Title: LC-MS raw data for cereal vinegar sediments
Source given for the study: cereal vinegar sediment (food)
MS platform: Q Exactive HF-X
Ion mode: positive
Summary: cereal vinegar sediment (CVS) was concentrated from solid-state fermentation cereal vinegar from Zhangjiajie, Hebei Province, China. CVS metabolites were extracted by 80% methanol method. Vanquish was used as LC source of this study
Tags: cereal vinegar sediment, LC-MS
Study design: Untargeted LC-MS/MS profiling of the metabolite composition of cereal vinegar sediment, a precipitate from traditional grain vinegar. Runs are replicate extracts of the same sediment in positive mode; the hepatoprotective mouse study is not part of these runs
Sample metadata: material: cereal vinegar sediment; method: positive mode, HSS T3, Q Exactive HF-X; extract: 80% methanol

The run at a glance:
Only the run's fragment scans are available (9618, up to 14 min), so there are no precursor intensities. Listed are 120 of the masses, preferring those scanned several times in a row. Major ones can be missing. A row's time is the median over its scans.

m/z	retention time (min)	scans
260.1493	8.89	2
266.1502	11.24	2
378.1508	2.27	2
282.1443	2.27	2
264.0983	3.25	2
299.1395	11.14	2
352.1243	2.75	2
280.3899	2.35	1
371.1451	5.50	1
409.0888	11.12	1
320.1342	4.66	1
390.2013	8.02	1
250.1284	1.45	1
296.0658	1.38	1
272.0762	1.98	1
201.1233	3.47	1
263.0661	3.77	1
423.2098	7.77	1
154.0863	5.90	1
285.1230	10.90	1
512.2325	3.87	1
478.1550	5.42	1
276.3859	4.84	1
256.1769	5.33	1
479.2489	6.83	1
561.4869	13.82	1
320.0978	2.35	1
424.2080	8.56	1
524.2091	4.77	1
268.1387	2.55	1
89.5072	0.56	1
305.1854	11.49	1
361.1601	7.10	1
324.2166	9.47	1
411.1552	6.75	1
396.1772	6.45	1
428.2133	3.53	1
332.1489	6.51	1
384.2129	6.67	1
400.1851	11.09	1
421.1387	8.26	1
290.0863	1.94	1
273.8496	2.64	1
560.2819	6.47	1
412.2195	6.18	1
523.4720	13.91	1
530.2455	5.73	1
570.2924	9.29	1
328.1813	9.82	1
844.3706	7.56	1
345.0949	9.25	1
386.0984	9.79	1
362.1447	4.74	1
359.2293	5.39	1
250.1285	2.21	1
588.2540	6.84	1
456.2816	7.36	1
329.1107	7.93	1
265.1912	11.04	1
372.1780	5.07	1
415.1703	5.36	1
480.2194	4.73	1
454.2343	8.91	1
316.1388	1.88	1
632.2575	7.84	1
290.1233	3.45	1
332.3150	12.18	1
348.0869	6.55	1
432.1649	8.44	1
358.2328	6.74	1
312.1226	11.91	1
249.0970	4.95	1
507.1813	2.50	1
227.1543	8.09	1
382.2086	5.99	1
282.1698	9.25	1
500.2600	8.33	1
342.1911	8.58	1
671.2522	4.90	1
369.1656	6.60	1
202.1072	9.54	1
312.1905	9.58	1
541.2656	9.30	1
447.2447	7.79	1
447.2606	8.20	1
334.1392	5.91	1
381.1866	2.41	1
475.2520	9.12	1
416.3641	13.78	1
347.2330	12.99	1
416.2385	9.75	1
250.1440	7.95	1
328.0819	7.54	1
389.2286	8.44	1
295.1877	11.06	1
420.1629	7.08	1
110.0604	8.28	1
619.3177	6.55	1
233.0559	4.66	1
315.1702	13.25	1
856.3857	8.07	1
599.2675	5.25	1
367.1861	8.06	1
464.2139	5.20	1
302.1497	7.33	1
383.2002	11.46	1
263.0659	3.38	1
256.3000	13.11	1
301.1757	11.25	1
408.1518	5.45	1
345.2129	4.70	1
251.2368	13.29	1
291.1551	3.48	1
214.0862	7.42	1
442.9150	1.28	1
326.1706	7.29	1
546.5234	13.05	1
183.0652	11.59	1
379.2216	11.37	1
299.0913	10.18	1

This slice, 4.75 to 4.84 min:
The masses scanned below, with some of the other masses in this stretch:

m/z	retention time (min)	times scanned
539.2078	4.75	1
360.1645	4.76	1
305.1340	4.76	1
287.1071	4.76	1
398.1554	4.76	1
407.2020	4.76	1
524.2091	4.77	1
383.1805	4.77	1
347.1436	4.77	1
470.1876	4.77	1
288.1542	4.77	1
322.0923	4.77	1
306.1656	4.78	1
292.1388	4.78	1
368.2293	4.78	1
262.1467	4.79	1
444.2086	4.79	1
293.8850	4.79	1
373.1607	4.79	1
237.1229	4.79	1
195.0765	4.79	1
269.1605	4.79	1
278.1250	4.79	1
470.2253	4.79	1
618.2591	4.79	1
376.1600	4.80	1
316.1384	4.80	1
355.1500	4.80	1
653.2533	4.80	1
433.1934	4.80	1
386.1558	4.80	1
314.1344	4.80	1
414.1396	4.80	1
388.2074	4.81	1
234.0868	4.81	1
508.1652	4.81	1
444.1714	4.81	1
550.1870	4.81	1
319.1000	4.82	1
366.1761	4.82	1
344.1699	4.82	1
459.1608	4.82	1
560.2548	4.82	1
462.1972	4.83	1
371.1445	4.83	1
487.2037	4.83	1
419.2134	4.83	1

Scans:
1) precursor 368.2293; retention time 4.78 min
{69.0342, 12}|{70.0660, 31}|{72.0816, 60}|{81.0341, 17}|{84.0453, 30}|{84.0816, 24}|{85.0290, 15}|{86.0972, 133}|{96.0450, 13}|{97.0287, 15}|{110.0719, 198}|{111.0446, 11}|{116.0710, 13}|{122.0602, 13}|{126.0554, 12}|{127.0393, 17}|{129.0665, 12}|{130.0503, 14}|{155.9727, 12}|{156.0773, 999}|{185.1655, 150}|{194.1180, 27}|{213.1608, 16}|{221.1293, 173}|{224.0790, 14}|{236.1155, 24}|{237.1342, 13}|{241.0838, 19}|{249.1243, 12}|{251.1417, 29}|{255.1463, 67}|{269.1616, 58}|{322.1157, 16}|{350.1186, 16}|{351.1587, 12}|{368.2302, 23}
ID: Likely formula C17H29N5O4 ([M+H]+, ion C17H30N5O4+). Estimated probability 0.93. Class: Polypeptides.
Annotated peaks:
- 72.0816: C4H10N+
- 86.0972: C5H12N+
- 110.0719: C5H8N3+
- 156.0773: C6H10N3O2+
- 185.1655: C10H21N2O+ (C7H9N3O3 lost)
- 221.1293: C12H17N2O2+ (C5H13N3O2 lost)
- 255.1463: C11H19N4O3+ (C6H11NO lost)
- 269.1616: C12H21N4O3+ (C5H9NO lost)
- 368.2302: C17H30N5O4+ (precursor)

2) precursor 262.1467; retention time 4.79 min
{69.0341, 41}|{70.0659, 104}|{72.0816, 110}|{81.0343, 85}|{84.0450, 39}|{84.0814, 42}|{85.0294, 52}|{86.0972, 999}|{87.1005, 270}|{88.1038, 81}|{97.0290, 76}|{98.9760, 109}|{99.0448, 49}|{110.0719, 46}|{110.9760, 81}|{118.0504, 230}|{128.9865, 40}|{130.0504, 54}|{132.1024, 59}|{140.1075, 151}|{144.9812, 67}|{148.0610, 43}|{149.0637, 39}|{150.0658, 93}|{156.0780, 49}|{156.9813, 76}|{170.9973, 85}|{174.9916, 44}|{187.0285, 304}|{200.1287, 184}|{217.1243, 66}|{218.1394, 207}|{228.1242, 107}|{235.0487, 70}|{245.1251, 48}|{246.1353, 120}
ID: Ion formula probably C12H24NO3S+. The call may need more than this one scan. Estimated probability 0.59.
Annotated peaks:
- 69.0341: C4H5O+ (C8H19NO2S lost)
- 70.0659: C4H8N+ (C8H16O3S lost)
- 72.0816: C4H10N+ (C8H14O3S lost)
- 81.0343: C5H5O+
- 84.0814: C5H10N+ (C7H14O3S lost)
- 85.0294: C4H5O2+ (C8H19NOS lost)
- 86.0972: C5H12N+ (C7H12O3S lost)
- 97.0290: C5H5O2+
- 99.0448: C5H7O2+ (C7H17NOS lost)
- 118.0504: C4H8NO3+ (C8H16S lost)
- 130.0504: C5H8NO3+ (C7H16S lost)
- 132.1024: C6H14NO2+ (C6H10OS lost)
- 140.1075: C8H14NO+ (C4H10O2S lost)
- 200.1287: C10H18NO3+ (C2H6S lost)

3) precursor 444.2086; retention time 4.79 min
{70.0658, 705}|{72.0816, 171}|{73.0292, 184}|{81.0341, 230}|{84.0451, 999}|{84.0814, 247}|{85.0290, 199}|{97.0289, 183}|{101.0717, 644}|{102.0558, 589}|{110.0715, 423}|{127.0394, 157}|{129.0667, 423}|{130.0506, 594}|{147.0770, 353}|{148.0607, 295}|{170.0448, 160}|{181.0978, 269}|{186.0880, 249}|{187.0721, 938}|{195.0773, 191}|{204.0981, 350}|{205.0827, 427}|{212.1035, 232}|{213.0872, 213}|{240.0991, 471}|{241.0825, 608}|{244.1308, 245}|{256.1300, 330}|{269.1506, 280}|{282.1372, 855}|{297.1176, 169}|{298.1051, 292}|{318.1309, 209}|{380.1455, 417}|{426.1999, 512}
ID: Ion formula probably C18H30N5O8+. Estimated probability 0.80.
Annotated peaks:
- 70.0658: C4H8N+
- 72.0816: C4H10N+
- 73.0292: C3H5O2+
- 81.0341: C5H5O+
- 84.0451: C4H6NO+
- 84.0814: C5H10N+
- 85.0290: C4H5O2+
- 97.0289: C5H5O2+
- 101.0717: C4H9N2O+
- 102.0558: C4H8NO2+
- 110.0715: C5H8N3+
- 127.0394: C6H7O3+
- 129.0667: C5H9N2O2+
- 130.0506: C5H8NO3+
- 147.0770: C5H11N2O3+
- 148.0607: C5H10NO4+
- 170.0448: C7H8NO4+
- 181.0978: C9H13N2O2+
- 186.0880: C7H12N3O3+
- 187.0721: C7H11N2O4+
- 195.0773: C9H11N2O3+
- 204.0981: C7H14N3O4+
- 205.0827: C7H13N2O5+
- 212.1035: C9H14N3O3+
- 213.0872: C9H13N2O4+
- 240.0991: C10H14N3O4+
- 241.0825: C10H13N2O5+
- 244.1308: C10H18N3O4+
- 256.1300: C11H18N3O4+ (C7H12N2O4 lost)
- 269.1506: C13H21N2O4+ (C5H9N3O4 lost)
- 282.1372: C15H16N5O+
- 298.1051: C12H16N3O6+ (C6H14N2O2 lost)
- 318.1309: C12H20N3O7+ (C6H10N2O lost)
- 426.1999: C18H28N5O7+ (H2O lost)

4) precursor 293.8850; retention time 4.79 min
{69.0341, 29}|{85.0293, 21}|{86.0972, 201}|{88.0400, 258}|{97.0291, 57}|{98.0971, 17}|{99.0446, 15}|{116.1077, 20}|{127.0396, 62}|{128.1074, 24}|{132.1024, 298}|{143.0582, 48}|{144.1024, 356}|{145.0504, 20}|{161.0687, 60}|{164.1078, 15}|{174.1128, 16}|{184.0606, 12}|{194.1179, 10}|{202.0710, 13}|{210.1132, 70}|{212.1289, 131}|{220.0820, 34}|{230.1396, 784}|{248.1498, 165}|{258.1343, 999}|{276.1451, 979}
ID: Small ions: 88.0400 C3H6NO2+, 86.0972 C5H12N+. Often a marker: 86.0972 (leucine or isoleucine immonium); isomers are possible.

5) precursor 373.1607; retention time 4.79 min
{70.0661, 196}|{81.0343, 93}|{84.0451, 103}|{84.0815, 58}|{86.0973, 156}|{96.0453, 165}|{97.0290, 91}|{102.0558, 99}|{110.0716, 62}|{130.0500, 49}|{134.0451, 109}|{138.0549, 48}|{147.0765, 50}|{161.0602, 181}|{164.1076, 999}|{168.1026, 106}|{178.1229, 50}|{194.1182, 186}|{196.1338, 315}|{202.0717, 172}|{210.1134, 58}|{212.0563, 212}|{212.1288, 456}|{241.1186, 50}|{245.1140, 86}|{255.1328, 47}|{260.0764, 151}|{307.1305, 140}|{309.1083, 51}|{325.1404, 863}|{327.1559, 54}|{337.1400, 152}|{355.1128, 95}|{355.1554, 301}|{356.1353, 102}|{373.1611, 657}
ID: Ion formula probably C16H25N2O8+. Estimated probability 0.72.
Annotated peaks:
- 70.0661: C4H8N+
- 81.0343: C5H5O+
- 84.0451: C4H6NO+
- 84.0815: C5H10N+
- 86.0973: C5H12N+
- 96.0453: C5H6NO+
- 97.0290: C5H5O2+
- 102.0558: C4H8NO2+
- 130.0500: C5H8NO3+
- 134.0451: C4H8NO4+
- 138.0549: C7H8NO2+
- 147.0765: C5H11N2O3+
- 161.0602: C10H9O2+
- 164.1076: C10H14NO+
- 168.1026: C9H14NO2+
- 178.1229: C11H16NO+ (C5H9NO7 lost)
- 194.1182: C11H16NO2+ (C5H9NO6 lost)
- 196.1338: C11H18NO2+ (C5H7NO6 lost)
- 202.0717: C8H12NO5+ (C8H13NO3 lost)
- 210.1134: C11H16NO3+ (C5H9NO5 lost)
- 212.0563: C9H10NO5+ (C7H15NO3 lost)
- 212.1288: C11H18NO3+ (C5H7NO5 lost)
- 241.1186: C11H17N2O4+ (C5H8O4 lost)
- 245.1140: C10H17N2O5+ (C6H8O3 lost)
- 307.1305: C15H19N2O5+
- 309.1083: C14H17N2O6+
- 325.1404: C15H21N2O6+ (CH4O2 lost)
- 327.1559: C15H23N2O6+ (CH2O2 lost)
- 337.1400: C16H21N2O6+ (2 H2O lost)
- 356.1353: C16H22NO8+ (NH3 lost)
- 373.1611: C16H25N2O8+ (precursor)

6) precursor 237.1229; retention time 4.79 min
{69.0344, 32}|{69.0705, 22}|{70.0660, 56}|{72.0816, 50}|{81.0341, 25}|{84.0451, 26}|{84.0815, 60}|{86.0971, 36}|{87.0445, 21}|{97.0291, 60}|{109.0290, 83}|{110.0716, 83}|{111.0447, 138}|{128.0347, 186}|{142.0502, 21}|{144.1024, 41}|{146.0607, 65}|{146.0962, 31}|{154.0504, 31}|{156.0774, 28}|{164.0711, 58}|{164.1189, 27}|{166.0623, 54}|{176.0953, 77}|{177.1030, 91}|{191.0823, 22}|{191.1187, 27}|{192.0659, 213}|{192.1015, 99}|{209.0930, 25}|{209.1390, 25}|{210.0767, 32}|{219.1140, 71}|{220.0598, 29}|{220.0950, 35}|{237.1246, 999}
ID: Composition C12H17N2O3+; not identified further. Estimated probability 0.99.
Annotated peaks:
- 69.0344: C4H5O+ (C8H12N2O2 lost)
- 69.0705: C5H9+ (C7H8N2O3 lost)
- 70.0660: C4H8N+ (C8H9NO3 lost)
- 72.0816: C4H10N+ (C8H7NO3 lost)
- 81.0341: C5H5O+ (C7H12N2O2 lost)
- 84.0451: C4H6NO+ (C8H11NO2 lost)
- 84.0815: C5H10N+ (C7H7NO3 lost)
- 86.0971: C5H12N+ (C7H5NO3 lost)
- 87.0445: C4H7O2+ (C8H10N2O lost)
- 97.0291: C5H5O2+ (C7H12N2O lost)
- 109.0290: C6H5O2+ (C6H12N2O lost)
- 111.0447: C6H7O2+ (C6H10N2O lost)
- 128.0347: C5H6NO3+ (C7H11N lost)
- 142.0502: C6H8NO3+ (C6H9N lost)
- 144.1024: C7H14NO2+ (C5H3NO lost)
- 146.0607: C9H8NO+ (C3H9NO2 lost)
- 146.0962: C10H12N+ (C2H5NO3 lost)
- 154.0504: C7H8NO3+ (C5H9N lost)
- 164.0711: C9H10NO2+ (C3H7NO lost)
- 166.0623: C9H10O3+•
- 176.0953: C10H12N2O+•
- 177.1030: C10H13N2O+ (C2H4O2 lost)
- 191.0823: C10H11N2O2+ (C2H6O lost)
- 191.1187: C11H15N2O+ (CH2O2 lost)
- 192.0659: C10H10NO3+ (C2H7N lost)
- 209.0930: C10H13N2O3+ (C2H4 lost)
- 219.1140: C12H15N2O2+ (H2O lost)
- 237.1246: C12H17N2O3+ (precursor)

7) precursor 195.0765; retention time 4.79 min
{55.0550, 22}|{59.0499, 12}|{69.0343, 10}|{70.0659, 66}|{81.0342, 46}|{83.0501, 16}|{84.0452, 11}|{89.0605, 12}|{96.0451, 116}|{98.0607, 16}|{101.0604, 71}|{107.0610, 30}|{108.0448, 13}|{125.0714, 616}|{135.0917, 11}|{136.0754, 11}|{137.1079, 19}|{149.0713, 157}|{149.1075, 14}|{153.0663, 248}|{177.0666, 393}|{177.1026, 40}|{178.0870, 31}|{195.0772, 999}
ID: Composition C9H11N2O3+; not identified further. Estimated probability 0.99.
Annotated peaks:
- 70.0659: C4H8N+ (C5H3NO3 lost)
- 81.0342: C5H5O+ (C4H6N2O2 lost)
- 96.0451: C5H6NO+ (C4H5NO2 lost)
- 101.0604: C5H9O2+ (C4H2N2O lost)
- 107.0610: C6H7N2+ (C3H4O3 lost)
- 125.0714: C6H9N2O+ (C3H2O2 lost)
- 149.0713: C8H9N2O+ (CH2O2 lost)
- 153.0663: C7H9N2O2+ (C2H2O lost)
- 177.0666: C9H9N2O2+ (H2O lost)
- 195.0772: C9H11N2O3+ (precursor)

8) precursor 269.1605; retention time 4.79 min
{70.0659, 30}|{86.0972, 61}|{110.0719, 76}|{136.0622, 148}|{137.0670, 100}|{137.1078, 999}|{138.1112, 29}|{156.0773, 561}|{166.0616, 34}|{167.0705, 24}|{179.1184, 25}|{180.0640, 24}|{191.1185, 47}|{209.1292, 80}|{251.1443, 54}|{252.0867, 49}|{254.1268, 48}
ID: Ranked ion formulas (unconfirmed): C12H21N4O3+ 0.81. If right, neutral C12H20N4O3, [M+H]+. Under C12H21N4O3+: fragments: 209.1292 C11H17N2O2+, 191.1185 C11H15N2O+, 156.0773 C6H10N3O2+, 137.1078 C8H13N2+, 110.0719 C5H8N3+, 86.0972 C5H12N+.

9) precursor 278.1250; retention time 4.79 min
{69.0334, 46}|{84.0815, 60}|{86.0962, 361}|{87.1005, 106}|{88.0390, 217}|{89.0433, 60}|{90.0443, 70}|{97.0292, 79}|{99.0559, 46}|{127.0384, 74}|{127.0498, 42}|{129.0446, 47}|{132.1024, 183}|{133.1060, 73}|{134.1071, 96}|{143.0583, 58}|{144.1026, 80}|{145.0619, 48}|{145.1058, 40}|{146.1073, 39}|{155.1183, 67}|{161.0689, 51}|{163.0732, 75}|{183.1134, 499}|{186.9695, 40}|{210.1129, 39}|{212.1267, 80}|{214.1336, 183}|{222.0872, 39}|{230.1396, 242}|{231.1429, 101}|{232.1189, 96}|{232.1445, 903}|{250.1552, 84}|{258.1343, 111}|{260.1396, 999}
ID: Ion formula probably C11H20NO7+. Some main peaks are unassigned, so the spectrum may be mixed.

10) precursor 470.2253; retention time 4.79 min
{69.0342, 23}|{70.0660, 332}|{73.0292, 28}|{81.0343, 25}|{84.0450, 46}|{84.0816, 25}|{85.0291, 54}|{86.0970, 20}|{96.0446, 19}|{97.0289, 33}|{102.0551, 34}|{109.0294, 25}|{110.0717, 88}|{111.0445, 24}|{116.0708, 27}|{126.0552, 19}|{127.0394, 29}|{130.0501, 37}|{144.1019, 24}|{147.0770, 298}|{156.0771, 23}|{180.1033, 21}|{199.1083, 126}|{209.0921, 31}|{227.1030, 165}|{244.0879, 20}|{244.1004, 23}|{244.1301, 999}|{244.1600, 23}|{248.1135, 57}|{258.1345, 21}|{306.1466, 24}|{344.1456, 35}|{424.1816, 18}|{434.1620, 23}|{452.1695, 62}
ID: Composition C20H32N5O8+; not identified further. Estimated probability 1.00. Class: Polypeptides.
Annotated peaks:
- 70.0660: C4H8N+
- 84.0450: C4H6NO+
- 85.0291: C4H5O2+
- 110.0717: C5H8N3+
- 147.0770: C5H11N2O3+
- 199.1083: C9H15N2O3+
- 227.1030: C10H15N2O4+
- 244.1301: C10H18N3O4+
- 248.1135: C10H18NO6+

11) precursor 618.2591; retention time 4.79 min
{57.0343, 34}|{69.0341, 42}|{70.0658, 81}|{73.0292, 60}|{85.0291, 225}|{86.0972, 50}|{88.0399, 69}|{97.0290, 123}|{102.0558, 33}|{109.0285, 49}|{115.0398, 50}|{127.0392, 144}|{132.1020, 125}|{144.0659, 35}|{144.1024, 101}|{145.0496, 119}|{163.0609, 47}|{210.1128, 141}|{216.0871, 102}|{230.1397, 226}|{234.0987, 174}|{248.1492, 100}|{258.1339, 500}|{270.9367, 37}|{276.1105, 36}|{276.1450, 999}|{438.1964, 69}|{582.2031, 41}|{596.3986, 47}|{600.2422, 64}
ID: Likely formula C24H43NO17 ([M+H]+, ion C24H44NO17+). Estimated probability 0.96.
Annotated peaks:
- 69.0341: C4H5O+
- 70.0658: C4H8N+
- 73.0292: C3H5O2+
- 85.0291: C4H5O2+
- 86.0972: C5H12N+
- 88.0399: C3H6NO2+
- 97.0290: C5H5O2+
- 109.0285: C6H5O2+
- 115.0398: C5H7O3+
- 127.0392: C6H7O3+
- 132.1020: C6H14NO2+
- 144.1024: C7H14NO2+
- 145.0496: C6H9O4+
- 163.0609: C6H11O5+
- 210.1128: C11H16NO3+
- 216.0871: C9H14NO5+
- 230.1397: C11H20NO4+
- 234.0987: C9H16NO6+
- 258.1339: C12H20NO5+
- 276.1450: C12H22NO6+

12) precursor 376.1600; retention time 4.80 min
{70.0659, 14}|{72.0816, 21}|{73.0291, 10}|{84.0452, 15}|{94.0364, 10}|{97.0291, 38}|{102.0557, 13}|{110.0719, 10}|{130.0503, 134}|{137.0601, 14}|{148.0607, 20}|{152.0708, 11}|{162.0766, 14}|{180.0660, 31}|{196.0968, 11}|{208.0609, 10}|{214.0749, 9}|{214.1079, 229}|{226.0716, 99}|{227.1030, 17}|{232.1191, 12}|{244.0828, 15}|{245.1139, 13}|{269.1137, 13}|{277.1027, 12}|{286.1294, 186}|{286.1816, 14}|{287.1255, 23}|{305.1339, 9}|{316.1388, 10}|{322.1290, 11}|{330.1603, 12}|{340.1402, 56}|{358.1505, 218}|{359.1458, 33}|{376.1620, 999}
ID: Composition C16H26NO9+; not identified further. Another ion of the same compound would help confirm this. Estimated probability 0.92.
Annotated peaks:
- 70.0659: C4H8N+
- 72.0816: C4H10N+
- 73.0291: C3H5O2+
- 84.0452: C4H6NO+
- 97.0291: C5H5O2+
- 102.0557: C4H8NO2+
- 130.0503: C5H8NO3+
- 137.0601: C8H9O2+
- 148.0607: C5H10NO4+
- 152.0708: C8H10NO2+
- 162.0766: C6H12NO4+
- 180.0660: C9H10NO3+ (C7H16O6 lost)
- 196.0968: C10H14NO3+ (C6H12O6 lost)
- 214.1079: C10H16NO4+ (C6H10O5 lost)
- 226.0716: C10H12NO5+ (C6H14O4 lost)
- 232.1191: C10H18NO5+ (C6H8O4 lost)
- 244.0828: C10H14NO6+ (C6H12O3 lost)
- 286.1294: C13H20NO6+ (C3H6O3 lost)
- 322.1290: C16H20NO6+ (3 H2O lost)
- 340.1402: C16H22NO7+ (2 H2O lost)
- 358.1505: C16H24NO8+ (H2O lost)
- 376.1620: C16H26NO9+ (precursor)

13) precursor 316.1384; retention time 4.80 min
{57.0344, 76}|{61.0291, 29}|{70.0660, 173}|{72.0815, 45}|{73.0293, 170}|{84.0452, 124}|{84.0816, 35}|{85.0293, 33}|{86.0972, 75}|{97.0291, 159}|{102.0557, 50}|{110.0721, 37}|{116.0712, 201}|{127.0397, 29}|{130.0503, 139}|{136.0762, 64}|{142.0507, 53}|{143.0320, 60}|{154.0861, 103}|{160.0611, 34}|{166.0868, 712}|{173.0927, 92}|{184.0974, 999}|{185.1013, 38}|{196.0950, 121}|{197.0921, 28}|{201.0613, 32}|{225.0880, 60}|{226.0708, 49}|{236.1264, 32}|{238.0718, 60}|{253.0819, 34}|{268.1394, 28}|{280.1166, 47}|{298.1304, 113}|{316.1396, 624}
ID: Formula only (level 4): C14H21NO7, [M+H]+.
Annotated peaks:
- 57.0344: C3H5O+
- 70.0660: C4H8N+
- 72.0815: C4H10N+
- 73.0293: C3H5O2+
- 84.0452: C4H6NO+
- 86.0972: C5H12N+
- 97.0291: C5H5O2+
- 102.0557: C4H8NO2+
- 116.0712: C5H10NO2+
- 130.0503: C5H8NO3+ (C9H14O4 lost)
- 136.0762: C8H10NO+ (C6H12O6 lost)
- 142.0507: C6H8NO3+ (C8H14O4 lost)
- 154.0861: C8H12NO2+ (C6H10O5 lost)
- 166.0868: C9H12NO2+ (C5H10O5 lost)
- 184.0974: C9H14NO3+ (C5H8O4 lost)
- 238.0718: C11H12NO5+
- 298.1304: C14H20NO6+ (H2O lost)
- 316.1396: C14H22NO7+ (precursor)

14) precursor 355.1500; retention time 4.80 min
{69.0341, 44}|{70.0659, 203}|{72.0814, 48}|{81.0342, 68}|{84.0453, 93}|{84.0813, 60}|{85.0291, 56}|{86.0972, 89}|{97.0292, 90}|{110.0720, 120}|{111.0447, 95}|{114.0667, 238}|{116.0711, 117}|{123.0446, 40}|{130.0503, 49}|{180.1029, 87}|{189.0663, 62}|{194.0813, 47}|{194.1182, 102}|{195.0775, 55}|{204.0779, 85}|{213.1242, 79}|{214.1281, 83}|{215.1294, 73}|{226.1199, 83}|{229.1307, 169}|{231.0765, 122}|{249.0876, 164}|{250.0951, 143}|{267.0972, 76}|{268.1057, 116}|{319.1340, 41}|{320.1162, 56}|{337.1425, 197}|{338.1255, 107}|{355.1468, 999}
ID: Precursor loses NH3 to 338.1255. Small ions: 130.0503 C5H8NO3+, 123.0446 C7H7O2+, 116.0711 C5H10NO2+, 114.0667 C4H8N3O+, 111.0447 C6H7O2+, 110.0720 C5H8N3+, 97.0292 C5H5O2+, 86.0972 C5H12N+, 85.0291 C4H5O2+, 84.0813 C5H10N+, 84.0453 C4H6NO+, 81.0342 C5H5O+, 72.0814 C4H10N+, 70.0659 C4H8N+, 69.0341 C4H5O+. Often a marker: 110.0720 (histidine immonium), 86.0972 (leucine or isoleucine immonium), 84.0813 (lysine or pipecolate immonium); isomers are possible. Ranked ion formulas (unconfirmed): C17H19N6O3+ 0.23.

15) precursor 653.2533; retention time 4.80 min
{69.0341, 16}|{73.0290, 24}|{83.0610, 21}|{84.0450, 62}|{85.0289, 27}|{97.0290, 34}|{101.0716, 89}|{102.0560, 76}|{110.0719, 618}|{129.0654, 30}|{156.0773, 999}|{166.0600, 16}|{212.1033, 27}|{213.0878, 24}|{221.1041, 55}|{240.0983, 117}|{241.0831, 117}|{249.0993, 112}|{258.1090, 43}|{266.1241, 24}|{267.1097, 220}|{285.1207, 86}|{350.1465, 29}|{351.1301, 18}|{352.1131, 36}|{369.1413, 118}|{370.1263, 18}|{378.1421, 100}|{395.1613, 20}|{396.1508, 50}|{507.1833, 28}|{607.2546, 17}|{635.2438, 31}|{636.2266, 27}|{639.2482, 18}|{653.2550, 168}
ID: Ion formula probably C26H37N8O12+. Estimated probability 0.88.
Annotated peaks:
- 84.0450: C4H6NO+
- 101.0716: C4H9N2O+
- 102.0560: C4H8NO2+
- 110.0719: C5H8N3+
- 156.0773: C6H10N3O2+
- 221.1041: C10H13N4O2+
- 240.0983: C10H14N3O4+
- 241.0831: C10H13N2O5+
- 249.0993: C11H13N4O3+
- 258.1090: C10H16N3O5+
- 285.1207: C11H17N4O5+
- 653.2550: C26H37N8O12+ (precursor)

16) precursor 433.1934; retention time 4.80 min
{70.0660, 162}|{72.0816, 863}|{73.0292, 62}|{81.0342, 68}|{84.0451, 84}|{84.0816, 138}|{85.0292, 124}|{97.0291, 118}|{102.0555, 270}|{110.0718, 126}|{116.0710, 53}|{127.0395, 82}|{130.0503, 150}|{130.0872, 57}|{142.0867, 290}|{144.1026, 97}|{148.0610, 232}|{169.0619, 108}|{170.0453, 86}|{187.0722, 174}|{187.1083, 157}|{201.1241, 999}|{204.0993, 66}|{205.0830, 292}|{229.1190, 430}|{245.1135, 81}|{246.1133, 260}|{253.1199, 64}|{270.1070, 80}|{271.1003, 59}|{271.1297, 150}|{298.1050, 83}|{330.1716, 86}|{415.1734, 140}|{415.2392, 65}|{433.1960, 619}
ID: Ion formula probably C17H29N4O9+. A better scan would help confirm this. Estimated probability 0.72.
Annotated peaks:
- 70.0660: C4H8N+
- 72.0816: C4H10N+
- 73.0292: C3H5O2+
- 81.0342: C5H5O+
- 84.0451: C4H6NO+
- 84.0816: C5H10N+
- 85.0292: C4H5O2+
- 97.0291: C5H5O2+
- 102.0555: C4H8NO2+
- 110.0718: C5H8N3+
- 116.0710: C5H10NO2+
- 127.0395: C6H7O3+
- 130.0503: C5H8NO3+
- 130.0872: C6H12NO2+
- 142.0867: C7H12NO2+
- 144.1026: C7H14NO2+
- 148.0610: C5H10NO4+
- 169.0619: C7H9N2O3+
- 170.0453: C7H8NO4+
- 187.0722: C7H11N2O4+
- 187.1083: C8H15N2O3+
- 201.1241: C9H17N2O3+
- 204.0993: C7H14N3O4+
- 205.0830: C7H13N2O5+
- 229.1190: C10H17N2O4+
- 245.1135: C10H17N2O5+ (C7H12N2O4 lost)
- 246.1133: C14H16NO3+
- 253.1199: C12H17N2O4+ (C5H12N2O5 lost)
- 271.1297: C12H19N2O5+ (C5H10N2O4 lost)
- 298.1050: C12H16N3O6+ (C5H13NO3 lost)
- 433.1960: C17H29N4O9+ (precursor)

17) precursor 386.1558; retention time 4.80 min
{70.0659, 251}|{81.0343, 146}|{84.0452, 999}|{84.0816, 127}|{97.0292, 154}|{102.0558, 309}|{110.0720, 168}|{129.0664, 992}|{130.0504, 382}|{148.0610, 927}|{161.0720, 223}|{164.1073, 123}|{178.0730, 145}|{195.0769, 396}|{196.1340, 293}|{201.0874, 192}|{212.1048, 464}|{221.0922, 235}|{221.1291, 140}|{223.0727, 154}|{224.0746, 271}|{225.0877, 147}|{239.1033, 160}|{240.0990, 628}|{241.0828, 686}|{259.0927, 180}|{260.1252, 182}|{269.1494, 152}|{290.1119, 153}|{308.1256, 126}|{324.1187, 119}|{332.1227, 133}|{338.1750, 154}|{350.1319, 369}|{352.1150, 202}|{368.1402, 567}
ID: Precursor loses C6H10O4 to 240.0990. Small ions: 130.0504 C5H8NO3+, 129.0664 C5H9N2O2+, 110.0720 C5H8N3+, 102.0558 C4H8NO2+, 97.0292 C5H5O2+, 84.0816 C5H10N+, 84.0452 C4H6NO+, 81.0343 C5H5O+, 70.0659 C4H8N+. Often a marker: 110.0720 (histidine immonium), 84.0452 (glutamate or glutamine fragment), 70.0659 (proline immonium); isomers are possible. Ranked ion formulas (unconfirmed): C16H24N3O8+ 0.27.

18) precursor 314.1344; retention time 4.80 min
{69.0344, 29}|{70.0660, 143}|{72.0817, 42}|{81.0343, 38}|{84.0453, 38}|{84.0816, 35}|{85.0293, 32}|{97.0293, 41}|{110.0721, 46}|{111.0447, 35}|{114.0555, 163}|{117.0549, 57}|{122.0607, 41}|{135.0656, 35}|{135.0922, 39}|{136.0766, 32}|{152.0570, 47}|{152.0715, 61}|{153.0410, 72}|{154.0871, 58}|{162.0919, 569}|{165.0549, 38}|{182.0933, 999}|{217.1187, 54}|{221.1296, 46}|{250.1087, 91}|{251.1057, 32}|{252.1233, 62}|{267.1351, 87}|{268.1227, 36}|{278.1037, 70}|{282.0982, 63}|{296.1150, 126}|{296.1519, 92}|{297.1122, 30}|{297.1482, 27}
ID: Precursor loses C5H8O4 to 182.0933. Small ions: 154.0871 C8H12NO2+, 152.0715 C8H10NO2+, 117.0549 C5H9O3+, 114.0555 C5H8NO2+, 70.0660 C4H8N+. Ranked ion formulas (unconfirmed): C13H20N3O6+ 0.40.

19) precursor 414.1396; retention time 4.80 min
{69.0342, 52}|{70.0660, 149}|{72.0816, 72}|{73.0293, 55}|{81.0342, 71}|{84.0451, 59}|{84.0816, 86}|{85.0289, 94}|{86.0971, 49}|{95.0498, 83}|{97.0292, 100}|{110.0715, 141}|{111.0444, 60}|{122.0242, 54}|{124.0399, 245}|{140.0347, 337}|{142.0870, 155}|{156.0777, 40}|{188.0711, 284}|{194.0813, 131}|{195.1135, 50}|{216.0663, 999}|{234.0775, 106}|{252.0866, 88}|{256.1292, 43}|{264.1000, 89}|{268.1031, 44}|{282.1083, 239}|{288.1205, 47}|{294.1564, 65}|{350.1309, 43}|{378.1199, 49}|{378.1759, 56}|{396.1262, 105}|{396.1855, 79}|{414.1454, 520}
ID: Precursor loses C6H12O6 to 234.0775. Small ions: 142.0870 C7H12NO2+, 140.0347 C6H6NO3+, 124.0399 C6H6NO2+, 111.0444 C6H7O2+, 110.0715 C5H8N3+, 97.0292 C5H5O2+, 95.0498 C6H7O+, 85.0289 C4H5O2+, 84.0816 C5H10N+, 84.0451 C4H6NO+, 81.0342 C5H5O+, 73.0293 C3H5O2+, 72.0816 C4H10N+, 70.0660 C4H8N+, 69.0342 C4H5O+.

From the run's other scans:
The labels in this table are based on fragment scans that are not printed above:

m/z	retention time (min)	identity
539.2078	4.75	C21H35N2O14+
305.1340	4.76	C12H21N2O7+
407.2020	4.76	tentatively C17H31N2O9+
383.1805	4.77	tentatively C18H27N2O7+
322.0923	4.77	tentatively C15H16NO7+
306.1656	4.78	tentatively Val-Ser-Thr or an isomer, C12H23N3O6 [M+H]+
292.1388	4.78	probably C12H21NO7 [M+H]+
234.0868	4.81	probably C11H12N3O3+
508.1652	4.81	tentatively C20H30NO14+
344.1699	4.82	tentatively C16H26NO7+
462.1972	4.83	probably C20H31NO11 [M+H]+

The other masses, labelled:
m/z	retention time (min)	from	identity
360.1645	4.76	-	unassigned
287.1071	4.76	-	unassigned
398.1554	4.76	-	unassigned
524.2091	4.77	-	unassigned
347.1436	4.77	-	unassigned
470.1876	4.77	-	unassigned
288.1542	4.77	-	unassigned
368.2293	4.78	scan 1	probably C17H29N5O4 [M+H]+
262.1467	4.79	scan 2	tentatively C12H24NO3S+
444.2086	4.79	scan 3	tentatively C18H30N5O8+
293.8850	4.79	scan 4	unassigned
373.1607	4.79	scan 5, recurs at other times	tentatively C16H25N2O8+ (perhaps background, or a peak's tail)
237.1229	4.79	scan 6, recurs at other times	C12H17N2O3+ (perhaps background, or a peak's tail)
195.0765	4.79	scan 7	C9H11N2O3+
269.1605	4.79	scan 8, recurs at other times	unassigned (perhaps background, or a peak's tail)
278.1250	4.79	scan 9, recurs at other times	tentatively C11H20NO7+ (the spectrum may be mixed) (perhaps background, or a peak's tail)
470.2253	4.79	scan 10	C20H32N5O8+
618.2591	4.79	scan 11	probably C24H43NO17 [M+H]+
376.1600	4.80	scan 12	probably C16H26NO9+
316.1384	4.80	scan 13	probably C14H21NO7 [M+H]+
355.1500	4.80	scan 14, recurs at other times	unassigned (perhaps background, or a peak's tail)
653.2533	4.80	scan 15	tentatively C26H37N8O12+
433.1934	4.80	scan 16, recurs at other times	tentatively C17H29N4O9+ (perhaps background, or a peak's tail)
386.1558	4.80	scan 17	unassigned
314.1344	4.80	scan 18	unassigned
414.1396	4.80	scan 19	unassigned
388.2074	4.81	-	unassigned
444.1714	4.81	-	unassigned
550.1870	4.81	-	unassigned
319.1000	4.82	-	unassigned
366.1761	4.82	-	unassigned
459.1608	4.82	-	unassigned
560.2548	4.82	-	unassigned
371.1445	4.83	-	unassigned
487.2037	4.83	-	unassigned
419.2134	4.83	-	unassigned